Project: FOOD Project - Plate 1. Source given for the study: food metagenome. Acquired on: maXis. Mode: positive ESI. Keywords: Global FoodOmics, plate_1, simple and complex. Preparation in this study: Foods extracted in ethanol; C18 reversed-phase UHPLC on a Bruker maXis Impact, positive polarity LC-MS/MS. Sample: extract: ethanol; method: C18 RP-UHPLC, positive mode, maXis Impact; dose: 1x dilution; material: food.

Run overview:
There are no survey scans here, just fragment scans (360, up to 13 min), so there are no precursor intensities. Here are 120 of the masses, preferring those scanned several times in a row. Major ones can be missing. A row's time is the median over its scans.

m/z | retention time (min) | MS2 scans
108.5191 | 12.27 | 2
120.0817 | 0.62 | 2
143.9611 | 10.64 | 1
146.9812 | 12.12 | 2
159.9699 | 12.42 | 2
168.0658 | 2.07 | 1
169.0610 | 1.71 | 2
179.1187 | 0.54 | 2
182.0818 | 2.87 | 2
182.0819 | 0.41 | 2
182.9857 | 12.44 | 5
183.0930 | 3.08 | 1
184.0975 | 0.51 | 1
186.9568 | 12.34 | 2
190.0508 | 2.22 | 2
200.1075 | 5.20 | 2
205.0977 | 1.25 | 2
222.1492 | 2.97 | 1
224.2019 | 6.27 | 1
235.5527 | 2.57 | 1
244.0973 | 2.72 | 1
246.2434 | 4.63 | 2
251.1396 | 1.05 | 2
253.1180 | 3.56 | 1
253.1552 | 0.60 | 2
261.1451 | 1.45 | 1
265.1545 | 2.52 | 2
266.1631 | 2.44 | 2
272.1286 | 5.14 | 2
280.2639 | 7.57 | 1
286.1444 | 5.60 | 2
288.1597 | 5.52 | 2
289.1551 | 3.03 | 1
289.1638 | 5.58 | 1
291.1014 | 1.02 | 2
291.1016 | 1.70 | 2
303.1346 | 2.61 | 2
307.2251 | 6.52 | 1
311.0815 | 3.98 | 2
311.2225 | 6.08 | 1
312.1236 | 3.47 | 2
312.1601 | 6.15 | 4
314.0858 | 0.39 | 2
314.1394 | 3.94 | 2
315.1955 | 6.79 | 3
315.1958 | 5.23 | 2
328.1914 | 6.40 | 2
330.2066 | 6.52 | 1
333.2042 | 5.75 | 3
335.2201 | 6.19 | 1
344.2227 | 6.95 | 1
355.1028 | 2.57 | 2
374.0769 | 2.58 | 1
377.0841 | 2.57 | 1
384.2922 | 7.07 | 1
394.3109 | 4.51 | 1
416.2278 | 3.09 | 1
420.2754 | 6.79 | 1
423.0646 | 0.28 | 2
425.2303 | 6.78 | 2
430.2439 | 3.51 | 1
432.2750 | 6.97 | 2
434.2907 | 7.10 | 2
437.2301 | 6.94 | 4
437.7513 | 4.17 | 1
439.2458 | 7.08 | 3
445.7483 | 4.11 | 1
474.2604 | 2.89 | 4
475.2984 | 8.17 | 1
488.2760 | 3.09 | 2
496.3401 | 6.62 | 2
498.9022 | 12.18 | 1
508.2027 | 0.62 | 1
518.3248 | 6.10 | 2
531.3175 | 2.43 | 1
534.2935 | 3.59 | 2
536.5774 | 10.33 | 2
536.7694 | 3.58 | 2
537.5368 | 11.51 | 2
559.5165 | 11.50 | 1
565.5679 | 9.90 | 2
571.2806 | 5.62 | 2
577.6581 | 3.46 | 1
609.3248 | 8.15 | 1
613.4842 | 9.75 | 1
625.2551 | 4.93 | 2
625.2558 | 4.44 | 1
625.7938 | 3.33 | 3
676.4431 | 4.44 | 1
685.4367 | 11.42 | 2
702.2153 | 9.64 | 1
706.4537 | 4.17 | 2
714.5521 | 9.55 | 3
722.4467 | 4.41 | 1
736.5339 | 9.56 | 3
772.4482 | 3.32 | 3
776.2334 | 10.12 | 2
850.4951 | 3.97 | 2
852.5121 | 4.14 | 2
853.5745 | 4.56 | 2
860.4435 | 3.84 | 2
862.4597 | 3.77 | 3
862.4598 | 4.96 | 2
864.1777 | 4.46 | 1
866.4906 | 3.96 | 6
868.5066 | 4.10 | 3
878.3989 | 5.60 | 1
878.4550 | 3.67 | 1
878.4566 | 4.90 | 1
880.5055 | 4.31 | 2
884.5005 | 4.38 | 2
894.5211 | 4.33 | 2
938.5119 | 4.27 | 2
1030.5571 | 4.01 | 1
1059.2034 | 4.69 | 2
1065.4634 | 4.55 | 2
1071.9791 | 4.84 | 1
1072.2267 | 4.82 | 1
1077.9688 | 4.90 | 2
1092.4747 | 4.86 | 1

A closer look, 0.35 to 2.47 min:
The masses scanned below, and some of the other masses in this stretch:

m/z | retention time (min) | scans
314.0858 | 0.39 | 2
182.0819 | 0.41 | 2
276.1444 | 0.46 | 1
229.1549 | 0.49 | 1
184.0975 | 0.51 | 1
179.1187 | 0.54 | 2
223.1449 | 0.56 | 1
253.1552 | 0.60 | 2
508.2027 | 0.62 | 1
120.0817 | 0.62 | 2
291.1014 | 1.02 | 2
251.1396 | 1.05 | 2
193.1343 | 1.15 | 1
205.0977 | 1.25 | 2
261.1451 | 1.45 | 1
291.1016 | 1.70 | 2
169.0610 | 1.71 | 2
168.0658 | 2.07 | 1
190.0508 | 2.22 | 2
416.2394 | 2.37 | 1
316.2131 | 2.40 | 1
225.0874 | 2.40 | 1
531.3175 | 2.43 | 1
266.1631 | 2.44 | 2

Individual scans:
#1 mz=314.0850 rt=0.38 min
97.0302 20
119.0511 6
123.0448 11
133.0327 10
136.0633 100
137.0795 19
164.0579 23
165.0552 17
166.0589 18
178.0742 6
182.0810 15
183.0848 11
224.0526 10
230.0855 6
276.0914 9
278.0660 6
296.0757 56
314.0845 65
Mass differences fit H2O to 296.0757. Fragments with one fitting formula: 123.0448 C7H7O2+. Formula: undetermined. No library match.

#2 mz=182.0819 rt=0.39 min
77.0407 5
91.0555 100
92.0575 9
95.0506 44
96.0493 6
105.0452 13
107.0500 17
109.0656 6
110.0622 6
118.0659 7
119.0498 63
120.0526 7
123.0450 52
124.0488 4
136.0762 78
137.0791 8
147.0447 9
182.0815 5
Putatively Tyrosine (C9H11NO3, [M+H]+): NC(Cc1ccc(O)cc1)C(=O)O.
Peaks: 182.0815 C9H12NO3+ precursor | 147.0447 C9H7O2+ | 136.0762 C8H10NO+ tyrosine immonium | 123.0450 C7H7O2+ | 119.0498 C8H7O+ | 118.0659 C8H8N+ | 109.0656 C7H9O+ (*Cc1ccc(O)cc1) | 107.0500 C7H7O+ hydroxybenzyl | 95.0506 C6H7O+ (*c1ccc(O)cc1) | 91.0555 C7H7+ benzyl/tropylium

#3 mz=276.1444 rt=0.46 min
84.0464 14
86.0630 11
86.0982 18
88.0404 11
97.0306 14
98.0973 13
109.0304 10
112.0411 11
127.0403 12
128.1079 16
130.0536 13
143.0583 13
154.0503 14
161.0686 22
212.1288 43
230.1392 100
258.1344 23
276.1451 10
Composition C12H22NO6+; not identified further. Class: Carboxylic acids and derivatives.
Possible structures for C12H23NO7 [M+H-H2O]+ (probability): 18% CC(C)CC(NCC(=O)C(O)C(O)C(O)CO)C(=O)O | 16% CC(C)CC(NC(C=O)C(O)C(O)C(O)CO)C(=O)O | 66% something else
Peaks: 276.1451 C12H22NO6+ precursor | 258.1344 C12H20NO5+ | 230.1392 C11H20NO4+ | 212.1288 C11H18NO3+ | 128.1079 C7H14NO+ | 127.0403 C6H7O3+ | 98.0973 C6H12N+ | 88.0404 C3H6NO2+

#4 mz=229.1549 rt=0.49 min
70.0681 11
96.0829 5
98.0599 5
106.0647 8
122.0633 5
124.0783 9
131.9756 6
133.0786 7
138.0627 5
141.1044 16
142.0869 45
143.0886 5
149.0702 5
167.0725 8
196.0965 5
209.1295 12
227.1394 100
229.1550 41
C11H21N2O3+; most likely C11H20N2O3 as [M+H]+. No structure assigned.

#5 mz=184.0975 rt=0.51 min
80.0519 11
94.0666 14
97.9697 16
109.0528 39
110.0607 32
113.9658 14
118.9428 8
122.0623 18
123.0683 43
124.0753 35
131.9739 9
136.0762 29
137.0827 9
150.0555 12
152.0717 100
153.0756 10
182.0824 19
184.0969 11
C9H14NO3+; most likely C9H13NO3 as [M+H]+. No structure assigned.
Possible structures for C9H13NO3 [M+H]+ (probability): 7% Ginkgotoxin, COCc1c(CO)cnc(C)c1O | 4% 3-acetyl-5-methoxy-4,5-dimethyl-1H-pyrrol-2-one, COC1(C)NC(=O)C(C(C)=O)=C1C | 89% something else
Peaks: 184.0969 C9H14NO3+ precursor | 152.0717 C8H10NO2+ | 150.0555 C8H8NO2+ | 136.0762 C8H10NO+ | 123.0683 C7H9NO+• | 110.0607 C6H8NO+ | 109.0528 C6H7NO+• | 94.0666 C6H8N+

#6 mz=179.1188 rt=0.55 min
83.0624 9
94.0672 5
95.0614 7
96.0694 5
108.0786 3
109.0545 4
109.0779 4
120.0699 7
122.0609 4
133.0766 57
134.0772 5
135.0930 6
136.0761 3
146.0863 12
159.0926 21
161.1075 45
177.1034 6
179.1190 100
Composition C10H15N2O+; not identified further.
Peaks: 179.1190 C10H15N2O+ precursor | 161.1075 C10H13N2+ | 136.0761 C8H10NO+ | 135.0930 C8H11N2+ | 133.0766 C8H9N2+ | 122.0609 C7H8NO+ | 120.0699 C7H8N2+• | 95.0614 C5H7N2+

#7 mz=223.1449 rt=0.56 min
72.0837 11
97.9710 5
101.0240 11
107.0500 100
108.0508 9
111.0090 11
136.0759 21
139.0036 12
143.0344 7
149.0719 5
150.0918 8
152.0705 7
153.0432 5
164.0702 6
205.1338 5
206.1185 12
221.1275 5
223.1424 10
Best ion formula, uncertain: C12H19N2O2+. This spectrum alone may not be enough to confirm it.
Peaks: 206.1185 C12H16NO2+ | 205.1338 C12H17N2O+ | 152.0705 C8H10NO2+ | 150.0918 C9H12NO+ | 149.0719 C8H9N2O+ | 136.0759 C8H10NO+ | 107.0500 C7H7O+

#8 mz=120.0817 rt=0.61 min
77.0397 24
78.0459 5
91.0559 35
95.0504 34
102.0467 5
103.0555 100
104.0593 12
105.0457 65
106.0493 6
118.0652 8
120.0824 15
Mass differences fit NH3 to 103.0555. Fragments with one fitting formula: 118.0652 C8H8N+, 103.0555 C8H7+, 77.0397 C6H5+. Formula: undetermined. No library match.

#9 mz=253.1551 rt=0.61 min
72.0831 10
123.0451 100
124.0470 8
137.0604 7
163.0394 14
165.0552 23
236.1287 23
Likely N-(4-aminobutyl)-3-(3,4-dihydroxyphenyl)propanimidic acid, NCCCCNC(=O)CCc1ccc(O)c(O)c1 (C13H20N2O3, [M+H]+).
Possible structures for C13H20N2O3 [M+H]+ (probability): 72% N-(4-aminobutyl)-3-(3,4-dihydroxyphenyl)propanimidic acid, NCCCCNC(=O)CCc1ccc(O)c(O)c1 | 28% something else
Peaks: 236.1287 C13H18NO3+ | 165.0552 C9H9O3+ (*C(=O)CCc1ccc(O)c(O)c1) | 137.0604 C8H9O2+ (*CCc1ccc(O)c(O)c1) | 123.0451 C7H7O2+ (*Cc1ccc(O)c(O)c1)

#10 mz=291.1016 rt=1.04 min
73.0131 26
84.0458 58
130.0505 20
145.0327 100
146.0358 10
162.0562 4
Tentatively CC=CSCC(NC(=O)CCC(N)C(=O)O)C(=O)O (C11H18N2O5S, [M+H]+). Class: Carboxylic acids and derivatives. A better scan would help confirm this.
Possible structures for C11H18N2O5S [M+H]+ (probability): 57% CC=CSCC(NC(=O)CCC(N)C(=O)O)C(=O)O | 43% something else
Peaks: 162.0562 C9H8NO2+ | 145.0327 C6H9O2S+ | 130.0505 C5H8NO3+ | 84.0458 C4H6NO+

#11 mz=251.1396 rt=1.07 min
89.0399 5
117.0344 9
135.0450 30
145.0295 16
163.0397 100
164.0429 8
Likely Caffeoyl putrescin, NCCCCNC(=O)C=Cc1ccc(O)c(O)c1 (C13H18N2O3, [M+H]+). Class: Cinnamic acids and derivatives.
Possible structures for C13H18N2O3 [M+H]+ (probability): 88% Caffeoyl putrescin, NCCCCNC(=O)C=Cc1ccc(O)c(O)c1 | 12% something else
Peaks: 163.0397 C9H7O3+ caffeoyl acylium | 135.0450 C8H7O2+ (*C=Cc1ccc(O)c(O)c1) | 117.0344 C8H5O+ | 89.0399 C7H5+

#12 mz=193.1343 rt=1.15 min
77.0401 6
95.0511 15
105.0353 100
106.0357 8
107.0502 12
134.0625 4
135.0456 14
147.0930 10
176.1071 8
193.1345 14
Fragments with one fitting formula: 147.0930 C9H11N2+, 107.0502 C7H7O+. Formula: undetermined. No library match.

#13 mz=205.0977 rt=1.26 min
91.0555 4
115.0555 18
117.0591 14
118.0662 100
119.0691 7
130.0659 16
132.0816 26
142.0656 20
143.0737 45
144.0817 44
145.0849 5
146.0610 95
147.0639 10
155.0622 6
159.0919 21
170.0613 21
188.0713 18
Level 2: Tryptophan | C11H12N2O2 | [M+H]+ | NC(Cc1c[nH]c2ccccc12)C(=O)O.
Peaks: 188.0713 C11H10NO2+ | 170.0613 C11H8NO+ | 159.0919 C10H11N2+ tryptophan immonium | 146.0610 C9H8NO+ | 144.0817 C10H10N+ | 143.0737 C10H9N+• | 142.0656 C10H8N+ | 132.0816 C9H10N+ (*Cc1c[nH]c2ccccc12) | 130.0659 C9H8N+ indolylmethyl (quinolinium) | 118.0662 C8H8N+ (*c1c[nH]c2ccccc12) | 115.0555 C9H7+ | 91.0555 C7H7+

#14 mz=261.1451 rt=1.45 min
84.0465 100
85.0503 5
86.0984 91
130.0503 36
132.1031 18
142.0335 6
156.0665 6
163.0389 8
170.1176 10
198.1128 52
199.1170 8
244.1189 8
Best ion formula, uncertain: C11H21N2O5+. This spectrum alone may not be enough to confirm it. Much of the strong signal is not assigned to this ion.

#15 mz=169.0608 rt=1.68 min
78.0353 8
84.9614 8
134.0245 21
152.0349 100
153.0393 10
Composition C7H9N2O3+; not identified further.
Possible structures for C7H8N2O3 [M+H]+ (probability): 16% 3-hydrazinyl-4-hydroxybenzoic acid, NNc1cc(C(=O)O)ccc1O | 5% 5-hydrazinyl-2-hydroxybenzoic acid, NNc1ccc(O)c(C(=O)O)c1 | 4% NNc1c(O)cccc1C(=O)O (in silico) | 4% 3-hydrazinyl-2-hydroxybenzoic acid, NNc1cccc(C(=O)O)c1O | 71% something else
Peaks: 152.0349 C7H6NO3+ | 134.0245 C7H4NO2+

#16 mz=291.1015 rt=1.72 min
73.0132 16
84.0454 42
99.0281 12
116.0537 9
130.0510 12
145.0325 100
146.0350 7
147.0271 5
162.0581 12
Tentatively CC=CSCC(NC(=O)CCC(N)C(=O)O)C(=O)O (C11H18N2O5S, [M+H]+).
Possible structures for C11H18N2O5S [M+H]+ (probability): 55% CC=CSCC(NC(=O)CCC(N)C(=O)O)C(=O)O | 45% something else
Peaks: 147.0271 C9H7S+ | 145.0325 C6H9O2S+ | 130.0510 C5H8NO3+ | 116.0537 C5H10NS+ | 84.0454 C4H6NO+

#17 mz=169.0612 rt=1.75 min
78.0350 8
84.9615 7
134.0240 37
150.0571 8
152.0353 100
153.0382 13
Composition C7H9N2O3+; not identified further.
Possible structures (probability): 8% NNc1c(O)cccc1C(=O)O as [M+H]+ (in silico) | 8% 5-hydrazinyl-2-hydroxybenzoic acid, NNc1ccc(O)c(C(=O)O)c1 as [M+H]+ | 7% 3-hydrazinyl-2-hydroxybenzoic acid, NNc1cccc(C(=O)O)c1O as [M+H]+ | 6% 3-hydrazinyl-4-hydroxybenzoic acid, NNc1cc(C(=O)O)ccc1O as [M+H]+ | 6% 2-Nitrosobenzoic acid, O=Nc1ccccc1C(=O)O as [M+NH4]+ | 65% something else
Peaks: 152.0353 C7H6NO3+ | 134.0240 C7H4NO2+ | 78.0350 C5H4N+

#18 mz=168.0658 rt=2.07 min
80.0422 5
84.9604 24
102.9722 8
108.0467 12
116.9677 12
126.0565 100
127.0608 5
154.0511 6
Best ion formula, uncertain: C8H10NO3+. This spectrum alone may not be enough to confirm it.
Peaks: 154.0511 C7H8NO3+ | 126.0565 C6H8NO2+

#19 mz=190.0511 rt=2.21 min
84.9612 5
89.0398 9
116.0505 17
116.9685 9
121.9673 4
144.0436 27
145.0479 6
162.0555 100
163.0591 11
Best ion formula, uncertain: C10H8NO3+. This ion alone may not settle the call.
Peaks: 162.0555 C9H8NO2+ | 116.0505 C8H6N+ | 89.0398 C7H5+

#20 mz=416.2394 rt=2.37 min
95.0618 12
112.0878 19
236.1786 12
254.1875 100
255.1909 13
C19H34N3O7+; most likely C19H33N3O7 as [M+H]+. No structure assigned.
Peaks: 254.1875 C13H24N3O2+ | 236.1786 C15H24O2+• | 112.0878 C5H10N3+ | 95.0618 C5H7N2+

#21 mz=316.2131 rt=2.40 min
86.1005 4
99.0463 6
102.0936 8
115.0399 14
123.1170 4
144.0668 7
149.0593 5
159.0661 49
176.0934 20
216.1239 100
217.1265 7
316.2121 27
Tentatively COC(=O)CCC(=O)OCCN1C(C)(C)CC(O)CC1(C)C (C16H29NO5, [M+H]+).
Possible structures for C16H29NO5 [M+H]+ (probability): 64% COC(=O)CCC(=O)OCCN1C(C)(C)CC(O)CC1(C)C | 6% C=C(CC(=O)OC)OOCCN1C(C)(C)CC(O)CC1(C)C | 3% COC(=O)CCC(=O)OCCN1C(C)(C)CCC(O)C1(C)C | 27% something else
Peaks: 316.2121 C16H30NO5+ precursor | 216.1239 C10H18NO4+ | 176.0934 C7H14NO4+ | 159.0661 C7H11O4+ | 144.0668 C6H10NO3+ | 123.1170 C9H15+ | 115.0399 C5H7O3+

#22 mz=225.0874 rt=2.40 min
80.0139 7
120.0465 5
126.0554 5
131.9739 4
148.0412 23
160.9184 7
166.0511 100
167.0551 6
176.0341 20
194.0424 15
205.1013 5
Composition C10H13N2O4+; not identified further.
Peaks: 166.0511 C8H8NO3+ | 126.0554 C6H8NO2+ | 80.0139 C4H2NO+

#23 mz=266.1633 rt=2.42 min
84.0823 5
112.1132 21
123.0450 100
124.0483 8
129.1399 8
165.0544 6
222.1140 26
Fragments with one fitting formula: 129.1399 C7H17N2+, 112.1132 C7H14N+. Formula: undetermined. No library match.

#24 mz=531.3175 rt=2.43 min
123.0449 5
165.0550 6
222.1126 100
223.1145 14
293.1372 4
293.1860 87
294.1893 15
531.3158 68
Putatively Kukoamine B (C28H42N4O6, [M+H]+): NCCCN(CCCCNCCCNC(=O)CCc1ccc(O)c(O)c1)C(=O)CCc1ccc(O)c(O)c1.
Peaks: 531.3158 C28H43N4O6+ precursor | 222.1126 C10H14N4O2+• | 165.0550 C9H9O3+ (*C(=O)CCc1ccc(O)c(O)c1) | 123.0449 C7H7O2+ (*Cc1ccc(O)c(O)c1)

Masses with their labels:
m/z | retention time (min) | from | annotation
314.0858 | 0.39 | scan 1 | unknown
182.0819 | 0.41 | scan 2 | putatively Tyrosine, C9H11NO3 [M+H]+
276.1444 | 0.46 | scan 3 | C12H22NO6+
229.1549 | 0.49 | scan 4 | probably C11H20N2O3 [M+H]+
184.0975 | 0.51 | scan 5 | probably C9H13NO3 [M+H]+
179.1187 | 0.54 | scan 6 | C10H15N2O+
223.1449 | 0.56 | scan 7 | tentatively C12H19N2O2+
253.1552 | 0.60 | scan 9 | likely N-(4-aminobutyl)-3-(3,4-dihydroxyphenyl)propanimidic acid, C13H20N2O3 [M+H]+
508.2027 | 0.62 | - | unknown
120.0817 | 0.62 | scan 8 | unknown
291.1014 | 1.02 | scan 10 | tentatively CC=CSCC(NC(=O)CCC(N)C(=O)O)C(=O)O, C11H18N2O5S [M+H]+
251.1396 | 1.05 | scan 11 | likely Caffeoyl putrescin, C13H18N2O3 [M+H]+
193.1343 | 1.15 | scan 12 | unknown
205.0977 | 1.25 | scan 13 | putatively Tryptophan, C11H12N2O2 [M+H]+
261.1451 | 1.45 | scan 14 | tentatively C11H21N2O5+ (the spectrum may be mixed)
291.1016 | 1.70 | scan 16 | tentatively CC=CSCC(NC(=O)CCC(N)C(=O)O)C(=O)O, C11H18N2O5S [M+H]+
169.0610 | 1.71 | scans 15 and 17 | C7H9N2O3+
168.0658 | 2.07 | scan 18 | tentatively C8H10NO3+
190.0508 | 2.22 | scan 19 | tentatively C10H8NO3+
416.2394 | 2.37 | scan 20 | probably C19H33N3O7 [M+H]+
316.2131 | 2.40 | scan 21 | tentatively COC(=O)CCC(=O)OCCN1C(C)(C)CC(O)CC1(C)C, C16H29NO5 [M+H]+, usually a lab contaminant
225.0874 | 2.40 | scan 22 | C10H13N2O4+
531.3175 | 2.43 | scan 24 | putatively Kukoamine B, C28H42N4O6 [M+H]+
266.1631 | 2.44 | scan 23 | unknown